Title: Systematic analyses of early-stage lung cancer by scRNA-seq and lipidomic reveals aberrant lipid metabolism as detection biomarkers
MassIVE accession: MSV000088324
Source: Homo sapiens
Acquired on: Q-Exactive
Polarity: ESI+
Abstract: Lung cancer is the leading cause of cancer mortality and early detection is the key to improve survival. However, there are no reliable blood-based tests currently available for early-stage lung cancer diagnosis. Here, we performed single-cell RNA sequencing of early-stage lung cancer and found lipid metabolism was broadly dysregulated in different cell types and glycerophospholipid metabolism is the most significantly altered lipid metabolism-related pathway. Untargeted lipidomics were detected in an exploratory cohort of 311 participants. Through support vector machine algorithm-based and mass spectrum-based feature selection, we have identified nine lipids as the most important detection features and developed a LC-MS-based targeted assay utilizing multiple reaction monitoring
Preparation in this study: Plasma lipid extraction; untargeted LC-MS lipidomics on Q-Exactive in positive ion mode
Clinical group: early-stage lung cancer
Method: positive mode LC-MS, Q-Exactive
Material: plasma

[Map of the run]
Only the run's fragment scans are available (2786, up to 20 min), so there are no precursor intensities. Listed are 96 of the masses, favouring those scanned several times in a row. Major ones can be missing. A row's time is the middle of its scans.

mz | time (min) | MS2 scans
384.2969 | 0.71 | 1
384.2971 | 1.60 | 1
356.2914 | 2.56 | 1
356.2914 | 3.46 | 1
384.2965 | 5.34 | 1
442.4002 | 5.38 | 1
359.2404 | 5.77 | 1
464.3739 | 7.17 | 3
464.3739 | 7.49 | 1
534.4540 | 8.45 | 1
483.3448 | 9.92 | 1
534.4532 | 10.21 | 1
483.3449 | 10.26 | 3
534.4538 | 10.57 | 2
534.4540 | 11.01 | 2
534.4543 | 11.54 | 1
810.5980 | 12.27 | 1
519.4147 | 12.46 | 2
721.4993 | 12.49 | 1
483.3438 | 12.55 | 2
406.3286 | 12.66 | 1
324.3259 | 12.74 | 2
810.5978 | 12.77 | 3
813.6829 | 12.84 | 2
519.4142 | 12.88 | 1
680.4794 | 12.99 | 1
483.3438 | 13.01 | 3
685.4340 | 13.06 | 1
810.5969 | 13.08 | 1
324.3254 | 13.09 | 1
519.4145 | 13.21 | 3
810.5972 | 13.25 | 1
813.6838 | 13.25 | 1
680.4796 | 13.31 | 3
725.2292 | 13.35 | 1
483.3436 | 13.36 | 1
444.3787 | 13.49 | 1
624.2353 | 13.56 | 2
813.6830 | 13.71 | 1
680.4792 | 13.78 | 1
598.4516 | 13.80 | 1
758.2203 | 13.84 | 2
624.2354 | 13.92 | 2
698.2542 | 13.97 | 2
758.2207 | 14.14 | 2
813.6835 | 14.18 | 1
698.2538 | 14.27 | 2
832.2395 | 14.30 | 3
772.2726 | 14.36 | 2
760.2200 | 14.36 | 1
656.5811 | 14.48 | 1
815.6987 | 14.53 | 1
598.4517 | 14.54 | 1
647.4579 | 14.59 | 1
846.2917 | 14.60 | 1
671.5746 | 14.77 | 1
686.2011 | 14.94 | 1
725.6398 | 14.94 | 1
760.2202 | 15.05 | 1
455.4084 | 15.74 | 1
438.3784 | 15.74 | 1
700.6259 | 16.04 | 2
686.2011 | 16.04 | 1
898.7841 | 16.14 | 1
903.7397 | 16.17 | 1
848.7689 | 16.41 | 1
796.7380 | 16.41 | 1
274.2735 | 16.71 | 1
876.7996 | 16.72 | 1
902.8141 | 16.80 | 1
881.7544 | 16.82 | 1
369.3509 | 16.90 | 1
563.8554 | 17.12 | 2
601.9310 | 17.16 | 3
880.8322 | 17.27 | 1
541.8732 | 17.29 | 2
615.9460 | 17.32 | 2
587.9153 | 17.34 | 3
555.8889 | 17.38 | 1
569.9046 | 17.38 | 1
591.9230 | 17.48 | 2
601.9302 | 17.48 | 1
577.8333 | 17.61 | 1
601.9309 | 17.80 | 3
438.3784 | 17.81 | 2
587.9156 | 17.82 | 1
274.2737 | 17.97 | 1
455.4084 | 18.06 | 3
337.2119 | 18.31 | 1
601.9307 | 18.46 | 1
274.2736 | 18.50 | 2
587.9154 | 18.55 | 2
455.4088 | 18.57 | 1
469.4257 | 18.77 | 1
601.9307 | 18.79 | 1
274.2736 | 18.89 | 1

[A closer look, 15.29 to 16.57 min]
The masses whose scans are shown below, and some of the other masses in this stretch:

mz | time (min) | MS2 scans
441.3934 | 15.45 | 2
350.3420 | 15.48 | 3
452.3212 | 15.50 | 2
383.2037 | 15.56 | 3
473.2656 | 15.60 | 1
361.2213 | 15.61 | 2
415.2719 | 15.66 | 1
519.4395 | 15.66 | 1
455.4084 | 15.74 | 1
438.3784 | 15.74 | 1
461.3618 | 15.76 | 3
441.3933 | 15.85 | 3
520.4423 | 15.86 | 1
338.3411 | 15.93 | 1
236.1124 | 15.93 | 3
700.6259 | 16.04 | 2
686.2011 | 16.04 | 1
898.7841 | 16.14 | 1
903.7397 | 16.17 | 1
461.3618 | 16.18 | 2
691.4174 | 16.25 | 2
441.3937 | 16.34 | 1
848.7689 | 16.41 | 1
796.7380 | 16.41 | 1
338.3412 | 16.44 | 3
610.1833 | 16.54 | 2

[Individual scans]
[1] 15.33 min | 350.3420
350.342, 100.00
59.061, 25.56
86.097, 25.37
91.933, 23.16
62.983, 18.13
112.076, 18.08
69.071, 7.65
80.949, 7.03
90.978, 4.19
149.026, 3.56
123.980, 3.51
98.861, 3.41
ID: Tentative composition C23H44NO+.

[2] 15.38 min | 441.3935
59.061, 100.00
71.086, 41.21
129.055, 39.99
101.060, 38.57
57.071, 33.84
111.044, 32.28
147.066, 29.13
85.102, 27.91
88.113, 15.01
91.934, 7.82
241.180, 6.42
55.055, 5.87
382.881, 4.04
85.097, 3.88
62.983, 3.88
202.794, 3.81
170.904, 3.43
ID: Ion C27H53O4+, likely [M+H]+ of C27H52O4; structure open. Estimated probability 0.89. Likely class: Fatty Acyls.
Candidates for C27H52O4 [M+H]+, with the chance of each: CCCCCCCCCCCCCOC(=O)CCCCC(=O)OCCCCCCCC (in silico) (0.14) | something else (0.86)
Assigned peaks: 55.055 C4H7+ | 57.071 C4H9+ | 71.086 C5H11+ | 85.102 C6H13+ | 101.060 C5H9O2+ | 111.044 C6H7O2+ | 129.055 C6H9O3+ | 147.066 C6H11O4+ | 241.180 C14H25O3+

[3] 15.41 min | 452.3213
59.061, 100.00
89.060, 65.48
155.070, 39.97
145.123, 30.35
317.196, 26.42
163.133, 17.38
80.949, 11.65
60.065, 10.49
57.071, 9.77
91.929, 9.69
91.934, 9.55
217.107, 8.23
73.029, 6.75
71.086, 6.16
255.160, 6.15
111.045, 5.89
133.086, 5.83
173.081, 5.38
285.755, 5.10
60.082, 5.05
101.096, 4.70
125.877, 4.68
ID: Composition C22H46NO8+; not identified further. Estimated probability 0.97.
Assigned peaks: 57.071 C4H9+ | 71.086 C5H11+ | 73.029 C3H5O2+ | 89.060 C4H9O2+ | 101.096 C6H13O+ | 111.045 C6H7O2+ | 133.086 C6H13O3+ | 145.123 C8H17O2+ | 155.070 C8H11O3+ | 163.133 C8H19O3+ | 173.081 C8H13O4+ | 217.107 C10H17O5+

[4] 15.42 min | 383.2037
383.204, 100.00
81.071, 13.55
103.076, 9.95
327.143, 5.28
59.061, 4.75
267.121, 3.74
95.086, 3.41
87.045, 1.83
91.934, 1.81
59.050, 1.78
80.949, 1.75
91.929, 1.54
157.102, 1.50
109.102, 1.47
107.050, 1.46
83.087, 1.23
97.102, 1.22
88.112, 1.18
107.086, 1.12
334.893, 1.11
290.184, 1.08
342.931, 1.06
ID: Likely Tributyl citrate, CCCCOC(=O)CC(O)(CC(=O)OCCCC)C(=O)OCCCC (C18H32O7, [M+Na]+). A better scan would help confirm this. Estimated probability 0.74.
Candidates for C18H32O7 [M+Na]+, with the chance of each: Tributyl citrate, CCCCOC(=O)CC(O)(CC(=O)OCCCC)C(=O)OCCCC (0.74) | something else (0.26)
Assigned peaks: 59.050 C3H7O+ | 81.071 C6H9+ | 83.087 C6H11+ | 87.045 C4H7O2+ | 95.086 C7H11+ | 97.102 C7H13+ | 103.076 C5H11O2+ | 107.050 C7H7O+ | 107.086 C8H11+ | 109.102 C8H13+ | 157.102 C12H13+ | 267.121 C12H20NaO5+ | 327.143 C14H24NaO7+ loss of C4H8 | 383.204 precursor

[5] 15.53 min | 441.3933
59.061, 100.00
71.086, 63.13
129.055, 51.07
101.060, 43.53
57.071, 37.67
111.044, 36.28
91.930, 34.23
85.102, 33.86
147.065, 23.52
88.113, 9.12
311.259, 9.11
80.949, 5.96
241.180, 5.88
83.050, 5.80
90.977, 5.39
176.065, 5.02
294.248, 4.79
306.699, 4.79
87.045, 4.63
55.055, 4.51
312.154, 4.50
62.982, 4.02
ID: Ion C27H53O4+, likely [M+H]+ of C27H52O4; structure open. Estimated probability 0.89.
Candidates for C27H52O4 [M+H]+, with the chance of each: CCCCCCCCCCCCCOC(=O)CCCCC(=O)OCCCCCCCC (in silico) (0.14) | something else (0.86)
Assigned peaks: 55.055 C4H7+ | 57.071 C4H9+ | 71.086 C5H11+ | 83.050 C5H7O+ | 85.102 C6H13+ | 87.045 C4H7O2+ | 101.060 C5H9O2+ | 111.044 C6H7O2+ | 129.055 C6H9O3+ | 147.065 C6H11O4+ | 241.180 C14H25O3+ | 311.259 C19H35O3+

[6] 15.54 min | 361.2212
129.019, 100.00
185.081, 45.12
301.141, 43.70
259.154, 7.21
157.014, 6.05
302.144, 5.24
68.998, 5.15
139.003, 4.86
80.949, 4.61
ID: Likely Tributyl citrate, CCCCOC(=O)CC(O)(CC(=O)OCCCC)C(=O)OCCCC (C18H32O7, [M+H]+). Estimated probability 0.86. Likely class: Carboxylic acids and derivatives.
Candidates for C18H32O7 [M+H]+, with the chance of each: Tributyl citrate, CCCCOC(=O)CC(O)(CC(=O)OCCCC)C(=O)OCCCC (0.86) | tris(2-methylpropyl) 2-hydroxypropane-1,2,3-tricarboxylate, CC(C)COC(=O)CC(O)(CC(=O)OCC(C)C)C(=O)OCC(C)C (0.04) | something else (0.10)
Assigned peaks: 68.998 C3HO2+ | 129.019 C5H5O4+ | 157.014 C6H5O5+ | 185.081 C9H13O4+ | 259.154 C13H23O5+

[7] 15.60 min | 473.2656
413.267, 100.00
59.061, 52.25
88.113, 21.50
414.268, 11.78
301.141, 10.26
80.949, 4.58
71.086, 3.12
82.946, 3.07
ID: Low-mass fragments fit 88.113 C5H14N+, 59.061 C2H7N2+. Tentative formulas, best first: C26H37N2O6+, score 0.13. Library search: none.

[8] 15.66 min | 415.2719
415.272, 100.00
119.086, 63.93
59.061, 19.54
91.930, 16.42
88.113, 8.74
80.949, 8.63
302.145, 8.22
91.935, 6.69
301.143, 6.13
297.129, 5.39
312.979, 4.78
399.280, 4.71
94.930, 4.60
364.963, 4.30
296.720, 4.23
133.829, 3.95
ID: Low-mass fragments fit 119.086 C9H11+, 88.113 C5H14N+, 59.061 C2H7N2+. Tentative formulas, best first: C28H35N2O+, score 0.15. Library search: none.

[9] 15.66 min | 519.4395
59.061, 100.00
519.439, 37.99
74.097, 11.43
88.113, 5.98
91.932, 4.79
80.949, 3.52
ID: Composition C31H60NaO4+; not identified further. This ion alone may not settle the call. Much of the strong signal is not assigned to this ion.

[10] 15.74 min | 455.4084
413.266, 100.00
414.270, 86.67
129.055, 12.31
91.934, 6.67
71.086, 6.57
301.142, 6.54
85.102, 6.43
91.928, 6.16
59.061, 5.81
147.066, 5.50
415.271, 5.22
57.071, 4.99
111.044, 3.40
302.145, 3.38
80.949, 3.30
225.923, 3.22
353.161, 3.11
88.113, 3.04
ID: Tentative composition C28H55O4+. Much of the strong signal is not assigned to this ion.

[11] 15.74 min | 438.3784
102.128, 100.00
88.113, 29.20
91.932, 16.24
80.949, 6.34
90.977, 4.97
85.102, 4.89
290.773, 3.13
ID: Low-mass fragments fit 102.128 C6H16N+, 88.113 C5H14N+. No formula scored well. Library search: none.

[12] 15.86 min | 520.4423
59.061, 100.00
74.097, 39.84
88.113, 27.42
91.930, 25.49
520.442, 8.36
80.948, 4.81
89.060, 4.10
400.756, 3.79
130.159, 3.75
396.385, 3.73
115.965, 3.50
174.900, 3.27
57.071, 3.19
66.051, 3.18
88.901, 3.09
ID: Low-mass fragments fit 88.113 C5H14N+, 74.097 C4H12N+, 59.061 C2H7N2+. No formula scored well. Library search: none.

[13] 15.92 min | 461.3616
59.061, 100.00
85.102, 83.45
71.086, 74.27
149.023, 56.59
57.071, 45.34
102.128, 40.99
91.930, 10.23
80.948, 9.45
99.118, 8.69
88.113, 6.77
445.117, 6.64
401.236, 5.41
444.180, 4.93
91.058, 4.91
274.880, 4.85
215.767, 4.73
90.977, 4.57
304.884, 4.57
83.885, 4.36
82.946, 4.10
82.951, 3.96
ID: Ion C29H49O4+, likely [M+H]+ of C29H48O4; structure open. Estimated probability 0.86.
Assigned peaks: 57.071 C4H9+ | 71.086 C5H11+ | 85.102 C6H13+ | 99.118 C7H15+ | 149.023 C8H5O3+

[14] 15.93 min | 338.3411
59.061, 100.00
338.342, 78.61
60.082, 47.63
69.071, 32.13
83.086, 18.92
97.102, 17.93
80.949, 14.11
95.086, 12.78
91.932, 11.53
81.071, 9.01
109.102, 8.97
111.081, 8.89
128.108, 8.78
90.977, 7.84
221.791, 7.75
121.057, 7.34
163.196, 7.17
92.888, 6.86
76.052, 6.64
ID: Low-mass fragments fit 109.102 C8H13+, 97.102 C7H13+, 95.086 C7H11+, 83.086 C6H11+, 81.071 C6H9+, 69.071 C5H9+, 60.082 C3H10N+, 59.061 C2H7N2+. No formula scored well. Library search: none.

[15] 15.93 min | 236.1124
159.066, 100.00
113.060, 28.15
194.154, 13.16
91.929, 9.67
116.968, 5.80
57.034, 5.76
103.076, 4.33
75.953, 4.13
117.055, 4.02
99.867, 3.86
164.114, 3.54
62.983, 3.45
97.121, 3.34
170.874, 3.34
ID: Likely triacetin, CC(=O)OCC(COC(C)=O)OC(C)=O (C9H14O6, [M+NH4]+). A better scan would help confirm this. Estimated probability 0.78.
Candidates for C9H14O6 [M+NH4]+, with the chance of each: triacetin, CC(=O)OCC(COC(C)=O)OC(C)=O (0.78) | 1,1-diacetyloxypropan-2-yl acetate, CC(=O)OC(C)C(OC(C)=O)OC(C)=O (0.04) | something else (0.18)
Assigned peaks: 57.034 C3H5O+ | 103.076 C5H11O2+ | 113.060 C6H9O2+ | 117.055 C5H9O3+ | 159.066 C7H11O4+ loss of C2H7NO2

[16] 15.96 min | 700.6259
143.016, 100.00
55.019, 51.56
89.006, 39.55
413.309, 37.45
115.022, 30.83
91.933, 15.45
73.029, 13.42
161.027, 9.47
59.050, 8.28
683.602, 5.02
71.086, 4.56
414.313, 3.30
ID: Tentative composition C42H86NO4S+. Estimated probability 0.58.
Candidates for C42H82O4S [M+NH4]+, with the chance of each: CC(C)CCCCCCCCCCCCCCCOC(=O)CCSCCC(=O)OCCCCCCCCCCCCCCCC(C)C (0.20) | octadecyl 3-(3-octadecoxy-3-oxopropyl)sulfanylpropanoate, CCCCCCCCCCCCCCCCCCOC(=O)CCSCCC(=O)OCCCCCCCCCCCCCCCCCC (0.11) | CCCCCCCCC(CCCCCCCC)COC(=O)CCSCCC(=O)OCC(CCCCCCCC)CCCCCCCC (0.07) | something else (0.62)
Assigned peaks: 55.019 C3H3O+ | 59.050 C3H7O+ | 71.086 C5H11+ | 73.029 C3H5O2+ | 89.006 C3H5OS+ | 115.022 C5H7OS+ | 143.016 C6H7O2S+ | 161.027 C6H9O3S+ | 683.602 C42H83O4S+ loss of NH3

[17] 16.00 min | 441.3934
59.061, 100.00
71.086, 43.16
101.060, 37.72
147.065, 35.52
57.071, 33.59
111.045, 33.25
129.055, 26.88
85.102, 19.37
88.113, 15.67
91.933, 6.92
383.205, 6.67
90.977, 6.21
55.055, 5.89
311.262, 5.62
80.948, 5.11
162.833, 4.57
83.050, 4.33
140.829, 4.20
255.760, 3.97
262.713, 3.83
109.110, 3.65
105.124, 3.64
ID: Ion C27H53O4+, likely [M+H]+ of C27H52O4; structure open. Estimated probability 0.89. Likely class: Fatty Acyls.
Candidates for C27H52O4 [M+H]+, with the chance of each: CCCCCCCCCCCCCOC(=O)CCCCC(=O)OCCCCCCCC (in silico) (0.14) | something else (0.86)
Assigned peaks: 55.055 C4H7+ | 57.071 C4H9+ | 71.086 C5H11+ | 83.050 C5H7O+ | 85.102 C6H13+ | 101.060 C5H9O2+ | 111.045 C6H7O2+ | 129.055 C6H9O3+ | 147.065 C6H11O4+

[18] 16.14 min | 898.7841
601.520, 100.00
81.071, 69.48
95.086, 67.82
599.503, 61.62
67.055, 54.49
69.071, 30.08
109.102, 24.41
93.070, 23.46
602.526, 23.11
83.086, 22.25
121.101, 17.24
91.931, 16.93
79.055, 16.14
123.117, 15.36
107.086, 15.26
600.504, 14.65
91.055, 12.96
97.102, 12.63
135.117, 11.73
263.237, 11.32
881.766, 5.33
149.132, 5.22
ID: Level 3: TG 54:5 | C57H100O6 | [M+NH4]+. Only the total of carbons and double bonds is known.
Assigned peaks: 67.055 C5H7+ | 69.071 C5H9+ | 79.055 C6H7+ | 81.071 C6H9+ | 83.086 C6H11+ | 91.055 C7H7+ | 93.070 C7H9+ | 95.086 C7H11+ | 97.102 C7H13+ | 107.086 C8H11+ | 109.102 C8H13+ | 121.101 C9H13+ | 123.117 C9H15+ | 135.117 C10H15+ | 149.132 C11H17+ | 263.237 C18H31O+ | 599.503 C39H67O4+ | 601.520 C39H69O4+ | 881.766 C57H101O6+ loss of NH3

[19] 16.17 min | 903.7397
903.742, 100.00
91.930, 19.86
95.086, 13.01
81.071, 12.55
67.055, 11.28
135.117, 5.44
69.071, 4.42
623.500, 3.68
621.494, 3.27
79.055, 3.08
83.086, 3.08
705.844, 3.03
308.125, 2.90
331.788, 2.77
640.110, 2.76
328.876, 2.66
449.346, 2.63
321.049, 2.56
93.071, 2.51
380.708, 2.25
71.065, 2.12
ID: Comes out with scan 18, and together they fit one molecule, C57H100O6, as [M+NH4]+ there and [M+Na]+ here. That would make the ion C57H100NaO6+.
Assigned peaks: 67.055 C5H7+ | 69.071 C5H9+ | 79.055 C6H7+ | 81.071 C6H9+ | 83.086 C6H11+ | 93.071 C7H9+ | 95.086 C7H11+ | 135.117 C10H15+ | 449.346 C31H45O2+ | 621.494 C41H65O4+ | 903.742 precursor

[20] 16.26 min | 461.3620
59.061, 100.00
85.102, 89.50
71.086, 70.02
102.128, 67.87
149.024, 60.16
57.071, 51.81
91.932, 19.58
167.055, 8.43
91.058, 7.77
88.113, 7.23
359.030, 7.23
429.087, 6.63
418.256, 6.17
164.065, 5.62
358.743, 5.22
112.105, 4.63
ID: Ion C29H49O4+, likely [M+H]+ of C29H48O4; structure open. A better scan would help confirm this. Estimated probability 0.81.
Assigned peaks: 57.071 C4H9+ | 71.086 C5H11+ | 85.102 C6H13+ | 149.024 C8H5O3+

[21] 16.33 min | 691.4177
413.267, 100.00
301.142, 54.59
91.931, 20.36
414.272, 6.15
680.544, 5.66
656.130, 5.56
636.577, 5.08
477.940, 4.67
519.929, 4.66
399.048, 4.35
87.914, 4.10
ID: Ion C40H60NaO8+, likely [M+Na]+ of C40H60O8; structure open. A better scan would help confirm this. Estimated probability 0.76.
Candidates for C40H60O8 [M+Na]+, with the chance of each: CCC(C)C(=O)c1c(O)c(CC=C(C)C)c(O)c(C(CCCCC(C)C)c2c(O)c(CC=C(C)C)c(O)c(C(O)C(C)CC)c2O)c1O (in silico) (0.12) | something else (0.88)

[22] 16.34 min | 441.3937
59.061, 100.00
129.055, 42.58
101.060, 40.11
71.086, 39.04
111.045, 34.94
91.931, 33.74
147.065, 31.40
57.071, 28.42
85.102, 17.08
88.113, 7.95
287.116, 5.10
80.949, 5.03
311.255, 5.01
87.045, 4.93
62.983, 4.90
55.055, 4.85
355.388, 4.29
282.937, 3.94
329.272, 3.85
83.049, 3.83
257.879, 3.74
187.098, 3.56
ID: Ion C27H53O4+, likely [M+H]+ of C27H52O4; structure open. Estimated probability 0.89. Likely class: Fatty Acyls.
Candidates for C27H52O4 [M+H]+, with the chance of each: CCCCCCCCCCCCCOC(=O)CCCCC(=O)OCCCCCCCC (in silico) (0.14) | something else (0.86)
Assigned peaks: 55.055 C4H7+ | 57.071 C4H9+ | 71.086 C5H11+ | 85.102 C6H13+ | 87.045 C4H7O2+ | 101.060 C5H9O2+ | 111.045 C6H7O2+ | 129.055 C6H9O3+ | 147.065 C6H11O4+

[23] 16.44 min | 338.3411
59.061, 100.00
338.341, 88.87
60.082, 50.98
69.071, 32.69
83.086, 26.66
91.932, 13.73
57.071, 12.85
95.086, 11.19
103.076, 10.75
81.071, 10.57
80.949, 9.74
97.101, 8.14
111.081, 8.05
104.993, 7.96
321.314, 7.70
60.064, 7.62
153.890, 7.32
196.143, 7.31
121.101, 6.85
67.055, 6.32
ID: Ion C22H44NO+, likely [M+H]+ of C22H43NO; structure open. Estimated probability 0.78.
Assigned peaks: 57.071 C4H9+ | 60.082 C3H10N+ | 67.055 C5H7+ | 69.071 C5H9+ | 81.071 C6H9+ | 83.086 C6H11+ | 95.086 C7H11+ | 97.101 C7H13+ | 111.081 C7H11O+ | 121.101 C9H13+ | 321.314 C22H41O+ loss of NH3 | 338.341 precursor

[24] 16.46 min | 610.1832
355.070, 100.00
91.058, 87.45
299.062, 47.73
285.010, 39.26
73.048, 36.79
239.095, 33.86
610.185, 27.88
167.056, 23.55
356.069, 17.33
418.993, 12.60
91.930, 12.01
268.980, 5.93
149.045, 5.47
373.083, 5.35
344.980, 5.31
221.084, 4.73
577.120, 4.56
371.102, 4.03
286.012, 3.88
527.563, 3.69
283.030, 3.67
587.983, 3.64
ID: Likely siloxane background ion. Estimated probability 0.95.

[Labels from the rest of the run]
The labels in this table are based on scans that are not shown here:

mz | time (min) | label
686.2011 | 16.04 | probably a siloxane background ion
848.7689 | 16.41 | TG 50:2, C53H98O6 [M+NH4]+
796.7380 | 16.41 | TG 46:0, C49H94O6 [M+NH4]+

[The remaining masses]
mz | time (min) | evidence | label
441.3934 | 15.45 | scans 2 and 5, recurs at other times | probably C27H52O4 [M+H]+ (perhaps background, or a peak's tail)
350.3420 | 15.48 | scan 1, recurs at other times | tentatively C23H44NO+ (perhaps background, or a peak's tail)
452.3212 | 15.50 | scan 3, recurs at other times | C22H46NO8+ (perhaps background, or a peak's tail)
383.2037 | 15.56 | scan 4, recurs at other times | likely Tributyl citrate, C18H32O7 [M+Na]+, usually a lab contaminant (perhaps background, or a peak's tail)
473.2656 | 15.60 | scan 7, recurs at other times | unassigned (perhaps background, or a peak's tail)
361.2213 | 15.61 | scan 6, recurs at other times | likely Tributyl citrate, C18H32O7 [M+H]+, usually a lab contaminant (perhaps background, or a peak's tail)
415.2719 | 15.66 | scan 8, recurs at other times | unassigned (perhaps background, or a peak's tail)
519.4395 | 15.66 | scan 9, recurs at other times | probably C31H60NaO4+ (the spectrum may be mixed) (perhaps background, or a peak's tail)
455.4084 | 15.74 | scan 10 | tentatively C28H55O4+ (the spectrum may be mixed)
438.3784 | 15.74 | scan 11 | unassigned
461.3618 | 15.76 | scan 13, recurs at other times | probably C29H48O4 [M+H]+ (perhaps background, or a peak's tail)
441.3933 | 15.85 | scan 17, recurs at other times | probably C27H52O4 [M+H]+ (perhaps background, or a peak's tail)
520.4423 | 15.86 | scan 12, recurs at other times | unassigned (perhaps background, or a peak's tail)
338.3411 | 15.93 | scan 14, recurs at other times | unassigned (perhaps background, or a peak's tail)
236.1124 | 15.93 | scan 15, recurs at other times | likely triacetin, C9H14O6 [M+NH4]+ (perhaps background, or a peak's tail)
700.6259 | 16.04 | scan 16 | tentatively C42H86NO4S+
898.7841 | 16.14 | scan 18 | TG 54:5, C57H100O6 [M+NH4]+
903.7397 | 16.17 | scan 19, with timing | probably [M+Na]+ of the molecule that gives 898.7841 (TG 54:5)
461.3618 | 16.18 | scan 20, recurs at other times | probably C29H48O4 [M+H]+ (perhaps background, or a peak's tail)
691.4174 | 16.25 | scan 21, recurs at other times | probably C40H60O8 [M+Na]+ (perhaps background, or a peak's tail)
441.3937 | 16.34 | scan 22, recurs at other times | probably C27H52O4 [M+H]+ (perhaps background, or a peak's tail)
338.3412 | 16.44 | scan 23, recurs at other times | probably C22H43NO [M+H]+ (perhaps background, or a peak's tail)
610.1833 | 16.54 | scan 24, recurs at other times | probably a siloxane background ion (perhaps background, or a peak's tail)

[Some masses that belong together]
- At 16.14 min, 2 masses probably come from one molecule, TG 54:5 (C57H100O6): 898.7841 [M+NH4]+ and 903.7397 [M+Na]+.